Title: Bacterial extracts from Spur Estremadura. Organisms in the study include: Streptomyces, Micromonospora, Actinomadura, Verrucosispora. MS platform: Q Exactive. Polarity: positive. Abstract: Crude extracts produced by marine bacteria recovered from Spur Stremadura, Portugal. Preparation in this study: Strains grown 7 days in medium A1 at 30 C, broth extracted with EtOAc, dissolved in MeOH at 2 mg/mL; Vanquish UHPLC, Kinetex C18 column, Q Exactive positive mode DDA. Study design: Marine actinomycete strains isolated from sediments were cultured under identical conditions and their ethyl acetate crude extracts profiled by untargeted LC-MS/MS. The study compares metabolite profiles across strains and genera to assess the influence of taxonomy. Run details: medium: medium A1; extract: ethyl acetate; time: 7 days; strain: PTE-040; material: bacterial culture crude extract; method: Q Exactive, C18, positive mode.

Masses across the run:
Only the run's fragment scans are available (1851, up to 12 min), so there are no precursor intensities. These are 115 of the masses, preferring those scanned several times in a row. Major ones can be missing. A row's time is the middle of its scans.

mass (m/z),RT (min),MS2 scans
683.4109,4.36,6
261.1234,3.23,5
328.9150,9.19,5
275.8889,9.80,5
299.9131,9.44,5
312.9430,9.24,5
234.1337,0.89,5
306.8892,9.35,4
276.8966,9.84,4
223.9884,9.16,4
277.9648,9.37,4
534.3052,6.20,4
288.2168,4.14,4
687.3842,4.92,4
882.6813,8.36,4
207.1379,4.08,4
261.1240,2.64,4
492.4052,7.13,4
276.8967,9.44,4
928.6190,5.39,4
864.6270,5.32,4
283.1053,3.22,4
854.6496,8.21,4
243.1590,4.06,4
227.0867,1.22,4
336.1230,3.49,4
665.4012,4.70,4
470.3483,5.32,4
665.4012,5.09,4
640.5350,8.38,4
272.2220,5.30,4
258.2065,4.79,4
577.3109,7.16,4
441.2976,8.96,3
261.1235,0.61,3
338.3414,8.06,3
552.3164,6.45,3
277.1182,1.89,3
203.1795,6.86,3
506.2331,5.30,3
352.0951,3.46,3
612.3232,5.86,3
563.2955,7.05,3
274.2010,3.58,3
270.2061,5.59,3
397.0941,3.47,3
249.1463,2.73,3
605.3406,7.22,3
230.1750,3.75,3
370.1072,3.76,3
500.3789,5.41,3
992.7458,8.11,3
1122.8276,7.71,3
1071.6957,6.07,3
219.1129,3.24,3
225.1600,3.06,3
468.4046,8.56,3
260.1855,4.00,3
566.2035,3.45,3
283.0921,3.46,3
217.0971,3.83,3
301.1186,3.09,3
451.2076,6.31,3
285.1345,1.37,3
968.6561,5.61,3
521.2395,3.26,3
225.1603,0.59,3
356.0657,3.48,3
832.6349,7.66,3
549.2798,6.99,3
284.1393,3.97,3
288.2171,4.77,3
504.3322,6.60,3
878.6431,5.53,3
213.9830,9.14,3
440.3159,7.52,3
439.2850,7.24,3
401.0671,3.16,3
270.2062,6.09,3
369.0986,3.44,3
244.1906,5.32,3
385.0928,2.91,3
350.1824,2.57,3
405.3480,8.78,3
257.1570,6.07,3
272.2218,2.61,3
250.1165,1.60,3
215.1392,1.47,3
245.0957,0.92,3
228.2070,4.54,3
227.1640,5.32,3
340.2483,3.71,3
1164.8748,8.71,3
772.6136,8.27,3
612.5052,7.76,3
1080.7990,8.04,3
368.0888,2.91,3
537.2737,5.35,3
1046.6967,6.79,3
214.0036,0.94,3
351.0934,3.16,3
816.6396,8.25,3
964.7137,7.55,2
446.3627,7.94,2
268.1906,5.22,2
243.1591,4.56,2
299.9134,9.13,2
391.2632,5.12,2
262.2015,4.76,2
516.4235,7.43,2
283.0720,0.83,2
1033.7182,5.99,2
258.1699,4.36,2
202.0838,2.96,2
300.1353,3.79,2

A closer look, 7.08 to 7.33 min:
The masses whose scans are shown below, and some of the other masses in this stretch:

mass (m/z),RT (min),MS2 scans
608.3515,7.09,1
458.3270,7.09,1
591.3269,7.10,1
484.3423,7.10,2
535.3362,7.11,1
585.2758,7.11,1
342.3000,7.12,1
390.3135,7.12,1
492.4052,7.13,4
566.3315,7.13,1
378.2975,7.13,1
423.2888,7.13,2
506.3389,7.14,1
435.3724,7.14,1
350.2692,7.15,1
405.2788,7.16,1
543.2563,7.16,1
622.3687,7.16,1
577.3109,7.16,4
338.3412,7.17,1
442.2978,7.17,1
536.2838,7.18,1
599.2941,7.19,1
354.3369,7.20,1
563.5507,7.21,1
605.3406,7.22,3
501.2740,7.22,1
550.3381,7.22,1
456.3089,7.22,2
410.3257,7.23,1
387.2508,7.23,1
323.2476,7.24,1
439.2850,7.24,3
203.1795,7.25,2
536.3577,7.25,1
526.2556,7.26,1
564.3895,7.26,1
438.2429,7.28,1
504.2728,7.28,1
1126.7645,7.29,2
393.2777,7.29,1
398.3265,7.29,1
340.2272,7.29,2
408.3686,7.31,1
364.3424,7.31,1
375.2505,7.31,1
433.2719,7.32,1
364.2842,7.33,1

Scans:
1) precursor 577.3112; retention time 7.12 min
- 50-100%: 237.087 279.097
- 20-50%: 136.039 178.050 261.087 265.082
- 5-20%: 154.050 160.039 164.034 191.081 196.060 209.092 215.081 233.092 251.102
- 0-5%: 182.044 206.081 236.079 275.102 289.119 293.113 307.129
Composition C30H45N2O9+; not identified further. Estimated probability 1.00.
Assigned peaks:
136.039 = C7H6NO2+
154.050 = C7H8NO3+
160.039 = C9H6NO2+
164.034 = C8H6NO3+
178.050 = C9H8NO3+
191.081 = C10H11N2O2+
196.060 = C9H10NO4+
209.092 = C10H13N2O3+
215.081 = C12H11N2O2+
233.092 = C12H13N2O3+
237.087 = C11H13N2O4+
251.102 = C12H15N2O4+
261.087 = C13H13N2O4+
265.082 = C12H13N2O5+
279.097 = C13H15N2O5+

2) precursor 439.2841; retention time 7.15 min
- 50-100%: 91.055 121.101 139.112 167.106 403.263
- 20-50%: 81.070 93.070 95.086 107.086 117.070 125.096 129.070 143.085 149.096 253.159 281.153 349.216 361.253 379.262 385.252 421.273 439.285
Tentative composition C28H39O4+. Possibly formed in the source. Estimated probability 0.73.
Assigned peaks:
81.070 = C6H9+
91.055 = C7H7+
93.070 = C7H9+
95.086 = C7H11+
107.086 = C8H11+
117.070 = C9H9+
121.101 = C9H13+
125.096 = C8H13O+
129.070 = C10H9+
139.112 = C9H15O+
143.085 = C11H11+
149.096 = C10H13O+
167.106 = C10H15O2+
253.159 = C18H21O+
281.153 = C19H21O2+
349.216 = C24H29O2+ (C4H10O2 lost)
361.253 = C26H33O+ (C2H6O3 lost)
379.262 = C26H35O2+ (C2H4O2 lost)
385.252 = C28H33O+ (3 H2O lost)
403.263 = C28H35O2+ (2 H2O lost)
421.273 = C28H37O3+ (H2O lost)
439.285 = C28H39O4+ (precursor)

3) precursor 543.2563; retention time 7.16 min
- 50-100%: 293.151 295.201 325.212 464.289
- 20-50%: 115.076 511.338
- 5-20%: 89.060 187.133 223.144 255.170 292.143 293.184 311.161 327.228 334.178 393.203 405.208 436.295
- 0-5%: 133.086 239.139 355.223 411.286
Small ions: 115.076 C6H11O2+, 89.060 C4H9O2+. No formula scored well. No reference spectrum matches.

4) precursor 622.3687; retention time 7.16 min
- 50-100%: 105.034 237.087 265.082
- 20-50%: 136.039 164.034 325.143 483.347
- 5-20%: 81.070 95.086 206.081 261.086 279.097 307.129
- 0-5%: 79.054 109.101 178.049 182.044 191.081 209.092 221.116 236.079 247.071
Small ions: 95.086 C7H11+. Tentative formulas, best first: C32H52N3O9+ 0.11. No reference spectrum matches.

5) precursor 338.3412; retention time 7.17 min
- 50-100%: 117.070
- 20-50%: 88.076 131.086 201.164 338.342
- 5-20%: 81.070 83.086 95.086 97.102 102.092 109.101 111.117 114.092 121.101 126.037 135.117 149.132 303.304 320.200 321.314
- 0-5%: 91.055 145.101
C22H44NO+; most likely C22H43NO as [M+H]+. No structure assigned.

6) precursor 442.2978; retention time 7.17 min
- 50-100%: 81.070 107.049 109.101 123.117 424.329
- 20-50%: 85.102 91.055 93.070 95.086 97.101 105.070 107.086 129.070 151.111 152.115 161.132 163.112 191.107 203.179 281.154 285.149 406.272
Small ions: 163.112 C11H15O+, 161.132 C12H17+, 151.111 C10H15O+, 129.070 C10H9+, 123.117 C9H15+, 109.101 C8H13+, 107.086 C8H11+, 107.049 C7H7O+, 105.070 C8H9+, 97.101 C7H13+, 95.086 C7H11+, 93.070 C7H9+, 91.055 C7H7+, 85.102 C6H13+. Often a marker: 91.055 (benzyl or tropylium); isomers are possible. No formula scored well. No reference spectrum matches.

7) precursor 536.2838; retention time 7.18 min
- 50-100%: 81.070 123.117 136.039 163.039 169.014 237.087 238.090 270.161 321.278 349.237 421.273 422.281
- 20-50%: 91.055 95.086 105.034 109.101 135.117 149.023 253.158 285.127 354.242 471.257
Small ions: 135.117 C10H15+, 123.117 C9H15+, 109.101 C8H13+, 95.086 C7H11+, 91.055 C7H7+, 81.070 C6H9+. Often a marker: 91.055 (benzyl or tropylium); isomers are possible. No formula scored well. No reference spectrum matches.

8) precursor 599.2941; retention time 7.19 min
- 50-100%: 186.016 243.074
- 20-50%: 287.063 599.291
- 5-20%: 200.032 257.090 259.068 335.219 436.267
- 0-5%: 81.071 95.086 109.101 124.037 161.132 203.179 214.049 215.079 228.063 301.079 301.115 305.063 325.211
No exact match. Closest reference: Antimycin A, CCCCCCC1C(=O)OC(C)C(NC(=O)c2cccc(NC=O)c2O)C(=O)OC(C)C1OC(=O)CC(C)C ([M+Na]+ 571.2626), shifted by +28.0313 (+C2H4). (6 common, 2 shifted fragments) Formula C30H44N2O9, [M+Na]+. The formula is firmer than the structure.
Assigned peaks:
124.037 = C4H7NNaO2+
186.016 = C8H5NNaO3+
214.049 = C12H8NO3+
215.079 = C10H12N2NaO2+
243.074 = C11H12N2NaO3+
259.068 = C11H12N2NaO4+
287.063 = C12H12N2NaO5+
335.219 = C18H32NaO4+
436.267 = C22H39NNaO6+
599.291 = C30H44N2NaO9+ (precursor)

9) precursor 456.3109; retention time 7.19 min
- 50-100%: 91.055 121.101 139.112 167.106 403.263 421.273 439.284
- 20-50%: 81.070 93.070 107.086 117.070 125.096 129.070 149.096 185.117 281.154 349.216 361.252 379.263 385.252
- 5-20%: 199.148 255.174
Formula only (level 4): ion C28H42NO4+; adduct uncertain.
Assigned peaks:
81.070 = C6H9+
91.055 = C7H7+
93.070 = C7H9+
107.086 = C8H11+
117.070 = C9H9+
121.101 = C9H13+
125.096 = C8H13O+
129.070 = C10H9+
139.112 = C9H15O+
149.096 = C10H13O+
167.106 = C10H15O2+
185.117 = C10H17O3+
199.148 = C15H19+
255.174 = C18H23O+
281.154 = C19H21O2+
361.252 = C26H33O+
379.263 = C26H35O2+ (C2H7NO2 lost)
385.252 = C28H33O+
403.263 = C28H35O2+ (2 H2O + NH3 lost)
421.273 = C28H37O3+ (H2O + NH3 lost)
439.284 = C28H39O4+ (NH3 lost)

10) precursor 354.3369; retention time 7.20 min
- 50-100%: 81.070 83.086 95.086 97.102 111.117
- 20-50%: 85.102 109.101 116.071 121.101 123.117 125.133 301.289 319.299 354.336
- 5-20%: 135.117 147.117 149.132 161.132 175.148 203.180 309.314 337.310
Level 3: related to the [M+H]+ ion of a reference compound, NCCCCCCCCCCCCCCCC(=O)C1CCCCC1, with +O (+15.9949 Da). (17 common, 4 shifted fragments) So [M+H]+ of C22H43NO2. Treat the relationship as a lead only.
Assigned peaks:
81.070 = C6H9+
83.086 = C6H11+
85.102 = C6H13+
95.086 = C7H11+
97.102 = C7H13+
109.101 = C8H13+
111.117 = C8H15+
116.071 = C5H10NO2+
121.101 = C9H13+
123.117 = C9H15+
125.133 = C9H17+
135.117 = C10H15+
149.132 = C11H17+
319.299 = C22H39O+ (H2O + NH3 lost)
337.310 = C22H41O2+ (NH3 lost)
354.336 = C22H44NO2+ (precursor)

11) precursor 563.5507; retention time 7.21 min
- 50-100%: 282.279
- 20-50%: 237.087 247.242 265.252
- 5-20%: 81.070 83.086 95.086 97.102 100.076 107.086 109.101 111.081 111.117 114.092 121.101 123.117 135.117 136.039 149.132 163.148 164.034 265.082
Composition C36H71N2O2+; not identified further. Estimated probability 1.00.
Assigned peaks:
81.070 = C6H9+
83.086 = C6H11+
95.086 = C7H11+
97.102 = C7H13+
100.076 = C5H10NO+
107.086 = C8H11+
109.101 = C8H13+
111.081 = C7H11O+
111.117 = C8H15+
114.092 = C6H12NO+
121.101 = C9H13+
123.117 = C9H15+
135.117 = C10H15+
149.132 = C11H17+
163.148 = C12H19+
247.242 = C18H31+
265.252 = C18H33O+
282.279 = C18H36NO+

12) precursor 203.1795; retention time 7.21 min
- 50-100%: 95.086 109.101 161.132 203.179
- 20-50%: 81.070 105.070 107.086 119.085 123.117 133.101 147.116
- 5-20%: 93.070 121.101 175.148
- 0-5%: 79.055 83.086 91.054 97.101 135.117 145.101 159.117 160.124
Composition C15H23+; not identified further. Estimated probability 1.00.
Assigned peaks:
79.055 = C6H7+
81.070 = C6H9+
83.086 = C6H11+
91.054 = C7H7+
93.070 = C7H9+
95.086 = C7H11+
105.070 = C8H9+ (C7H14 lost)
107.086 = C8H11+ (C7H12 lost)
109.101 = C8H13+ (C7H10 lost)
119.085 = C9H11+ (C6H12 lost)
121.101 = C9H13+ (C6H10 lost)
123.117 = C9H15+ (C6H8 lost)
133.101 = C10H13+ (C5H10 lost)
147.116 = C11H15+ (C4H8 lost)
161.132 = C12H17+ (C3H6 lost)
175.148 = C13H19+ (C2H4 lost)
203.179 = C15H23+ (precursor)

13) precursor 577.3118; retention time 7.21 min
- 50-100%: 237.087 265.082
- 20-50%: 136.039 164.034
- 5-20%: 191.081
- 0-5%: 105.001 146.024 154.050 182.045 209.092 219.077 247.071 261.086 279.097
Appears at about the same time as scan 8, and together they fit one molecule, C30H44N2O9, as [M+Na]+ there and [M+H]+ here. That would make the ion C30H45N2O9+.
Assigned peaks:
136.039 = C7H6NO2+
154.050 = C7H8NO3+
164.034 = C8H6NO3+
182.045 = C8H8NO4+
191.081 = C10H11N2O2+
237.087 = C11H13N2O4+
265.082 = C12H13N2O5+

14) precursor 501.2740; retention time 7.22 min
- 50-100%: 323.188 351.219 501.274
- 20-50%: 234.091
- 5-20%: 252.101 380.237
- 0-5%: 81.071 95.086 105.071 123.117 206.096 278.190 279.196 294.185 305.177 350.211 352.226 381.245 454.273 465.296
Tentative formulas, best first: C31H37N2O4+ 0.21. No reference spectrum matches.

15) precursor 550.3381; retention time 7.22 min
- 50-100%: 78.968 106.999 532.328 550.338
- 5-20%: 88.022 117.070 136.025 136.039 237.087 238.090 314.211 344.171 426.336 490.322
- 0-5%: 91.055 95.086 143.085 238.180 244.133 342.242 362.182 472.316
Losses from the precursor: H2O to 532.328. Small ions: 117.070 C9H9+. No formula scored well. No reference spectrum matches.

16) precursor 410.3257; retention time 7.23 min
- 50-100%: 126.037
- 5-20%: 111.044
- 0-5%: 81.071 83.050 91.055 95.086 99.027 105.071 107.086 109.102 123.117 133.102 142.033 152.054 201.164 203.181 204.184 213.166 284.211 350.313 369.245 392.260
Tentative composition C24H44NO4+. A better scan would help confirm this.

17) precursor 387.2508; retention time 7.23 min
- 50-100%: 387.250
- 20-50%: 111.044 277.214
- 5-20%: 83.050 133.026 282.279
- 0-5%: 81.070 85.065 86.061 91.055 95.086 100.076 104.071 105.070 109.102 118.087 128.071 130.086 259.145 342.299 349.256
C22H36NaO4+; most likely C22H36O4 as [M+Na]+. No structure assigned. Estimated probability 0.87.
Possible structures for C22H36O4 [M+Na]+ (probability):
18% CCCCCCC=CCCCCCCCC(=O)OCc1ccc(CO)o1 (in silico)
82% other
Assigned peaks:
83.050 = C5H7O+
111.044 = C6H7O2+
133.026 = C6H6NaO2+
277.214 = C16H30NaO2+
387.250 = C22H36NaO4+ (precursor)

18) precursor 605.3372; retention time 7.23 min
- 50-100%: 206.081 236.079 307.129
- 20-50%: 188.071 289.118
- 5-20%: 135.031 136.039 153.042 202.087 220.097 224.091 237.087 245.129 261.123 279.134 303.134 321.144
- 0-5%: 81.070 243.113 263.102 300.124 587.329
Tentative formulas, best first: C31H49N4O6S+ 0.08. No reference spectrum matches.

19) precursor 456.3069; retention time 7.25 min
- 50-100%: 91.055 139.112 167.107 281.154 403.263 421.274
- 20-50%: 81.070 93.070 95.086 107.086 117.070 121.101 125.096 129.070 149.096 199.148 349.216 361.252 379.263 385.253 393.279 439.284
Small ions: 149.096 C10H13O+, 139.112 C9H15O+, 129.070 C10H9+, 125.096 C8H13O+, 121.101 C9H13+, 117.070 C9H9+, 107.086 C8H11+, 95.086 C7H11+, 93.070 C7H9+, 91.055 C7H7+, 81.070 C6H9+. Often a marker: 91.055 (benzyl or tropylium); isomers are possible. No formula scored well. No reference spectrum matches.

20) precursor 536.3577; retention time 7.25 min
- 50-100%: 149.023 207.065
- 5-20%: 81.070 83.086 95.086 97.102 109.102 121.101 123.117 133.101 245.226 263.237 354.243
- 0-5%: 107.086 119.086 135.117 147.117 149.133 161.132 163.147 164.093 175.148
C30H50NO7+; most likely C30H46O7 as [M+NH4]+. No structure assigned. Estimated probability 0.92.
Assigned peaks:
81.070 = C6H9+
83.086 = C6H11+
95.086 = C7H11+
97.102 = C7H13+
109.102 = C8H13+
121.101 = C9H13+
123.117 = C9H15+
133.101 = C10H13+
135.117 = C10H15+
147.117 = C11H15+
149.023 = C8H5O3+
161.132 = C12H17+
207.065 = C11H11O4+
245.226 = C18H29+
263.237 = C18H31O+

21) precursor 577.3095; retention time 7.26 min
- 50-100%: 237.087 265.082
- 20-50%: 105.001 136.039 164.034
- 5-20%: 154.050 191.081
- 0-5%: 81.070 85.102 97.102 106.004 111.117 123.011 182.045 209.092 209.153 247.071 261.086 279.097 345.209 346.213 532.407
Appears at about the same time as scan 8, and together they fit one molecule, C30H44N2O9, as [M+Na]+ there and [M+H]+ here. That would make the ion C30H45N2O9+.
Possible structures for C30H44N2O9 [M+H]+ (probability):
14% Antimycin A16, CCCCCCC1C(=O)OC(C)C(NC(=O)c2cccc(NC=O)c2O)C(=O)OC(C)C1OC(=O)CCC(C)CC
3% CCCCCCCCC1C(=O)OC(C)C(NC(=O)c2cccc(NC=O)c2O)C(=O)OC(C)C1OC(=O)CC(C)C (in silico)
83% other
Assigned peaks:
136.039 = C7H6NO2+
154.050 = C7H8NO3+
164.034 = C8H6NO3+
191.081 = C10H11N2O2+
237.087 = C11H13N2O4+
265.082 = C12H13N2O5+

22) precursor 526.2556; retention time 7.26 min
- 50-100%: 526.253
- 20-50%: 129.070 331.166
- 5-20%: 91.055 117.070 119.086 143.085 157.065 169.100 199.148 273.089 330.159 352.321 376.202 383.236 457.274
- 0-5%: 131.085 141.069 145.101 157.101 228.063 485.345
Small ions: 157.101 C12H13+, 145.101 C11H13+, 143.085 C11H11+, 141.069 C11H9+, 131.085 C10H11+, 129.070 C10H9+, 119.086 C9H11+, 117.070 C9H9+, 91.055 C7H7+. Often a marker: 91.055 (benzyl or tropylium); isomers are possible. No formula scored well. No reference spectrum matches.

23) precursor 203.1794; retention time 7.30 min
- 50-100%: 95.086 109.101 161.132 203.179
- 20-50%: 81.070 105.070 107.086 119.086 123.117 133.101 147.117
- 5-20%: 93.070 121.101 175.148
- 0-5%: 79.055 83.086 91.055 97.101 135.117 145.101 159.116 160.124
Composition C15H23+; not identified further. Estimated probability 1.00.
Assigned peaks:
79.055 = C6H7+
81.070 = C6H9+
83.086 = C6H11+
91.055 = C7H7+
93.070 = C7H9+
95.086 = C7H11+
105.070 = C8H9+ (C7H14 lost)
107.086 = C8H11+ (C7H12 lost)
109.101 = C8H13+ (C7H10 lost)
119.086 = C9H11+ (C6H12 lost)
121.101 = C9H13+ (C6H10 lost)
123.117 = C9H15+ (C6H8 lost)
133.101 = C10H13+ (C5H10 lost)
147.117 = C11H15+ (C4H8 lost)
161.132 = C12H17+ (C3H6 lost)
175.148 = C13H19+ (C2H4 lost)
203.179 = C15H23+ (precursor)

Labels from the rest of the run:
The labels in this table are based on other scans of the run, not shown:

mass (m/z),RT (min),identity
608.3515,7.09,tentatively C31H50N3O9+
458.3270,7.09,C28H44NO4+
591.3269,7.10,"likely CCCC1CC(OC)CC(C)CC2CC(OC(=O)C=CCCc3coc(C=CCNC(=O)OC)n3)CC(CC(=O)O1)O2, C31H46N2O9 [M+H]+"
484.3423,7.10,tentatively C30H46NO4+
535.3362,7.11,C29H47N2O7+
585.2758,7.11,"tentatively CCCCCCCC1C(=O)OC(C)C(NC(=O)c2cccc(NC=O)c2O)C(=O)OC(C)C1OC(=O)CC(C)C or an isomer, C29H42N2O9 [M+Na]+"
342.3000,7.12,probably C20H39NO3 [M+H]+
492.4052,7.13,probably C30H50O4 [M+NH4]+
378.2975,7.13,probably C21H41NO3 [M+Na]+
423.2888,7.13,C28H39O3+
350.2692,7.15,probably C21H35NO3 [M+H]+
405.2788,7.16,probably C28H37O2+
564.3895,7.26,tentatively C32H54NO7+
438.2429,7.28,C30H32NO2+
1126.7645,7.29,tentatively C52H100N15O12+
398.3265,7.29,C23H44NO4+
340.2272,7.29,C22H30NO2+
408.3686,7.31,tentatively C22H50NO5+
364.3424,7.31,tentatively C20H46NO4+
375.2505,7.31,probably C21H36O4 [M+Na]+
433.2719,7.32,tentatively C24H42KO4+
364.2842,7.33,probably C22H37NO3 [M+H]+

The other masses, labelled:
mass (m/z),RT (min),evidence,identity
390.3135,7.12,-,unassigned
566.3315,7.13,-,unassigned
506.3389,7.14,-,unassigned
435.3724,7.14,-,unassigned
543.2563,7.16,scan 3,unassigned
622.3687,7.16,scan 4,unassigned
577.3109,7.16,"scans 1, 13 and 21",probably C30H44N2O9 [M+H]+
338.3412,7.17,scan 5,probably C22H43NO [M+H]+
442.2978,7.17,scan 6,unassigned
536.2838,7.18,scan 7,unassigned
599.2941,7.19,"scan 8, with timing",probably [M+Na]+ of the molecule that gives 577.3109 (C30H44N2O9)
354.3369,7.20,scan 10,probably C22H43NO2 [M+H]+
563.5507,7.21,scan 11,C36H71N2O2+
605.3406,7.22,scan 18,unassigned
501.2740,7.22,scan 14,unassigned
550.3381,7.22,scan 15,unassigned
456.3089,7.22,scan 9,C28H42NO4+
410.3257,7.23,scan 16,tentatively C24H44NO4+
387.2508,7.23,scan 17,probably C22H36O4 [M+Na]+
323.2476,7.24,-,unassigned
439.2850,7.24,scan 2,tentatively C28H39O4+
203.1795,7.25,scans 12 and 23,C15H23+
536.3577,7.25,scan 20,probably C30H46O7 [M+NH4]+
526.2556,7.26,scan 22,unassigned
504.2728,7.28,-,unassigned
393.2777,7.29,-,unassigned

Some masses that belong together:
- At 7.16 min, 2 masses probably come from one molecule, C30H44N2O9: 577.3109 [M+H]+ and 599.2941 [M+Na]+.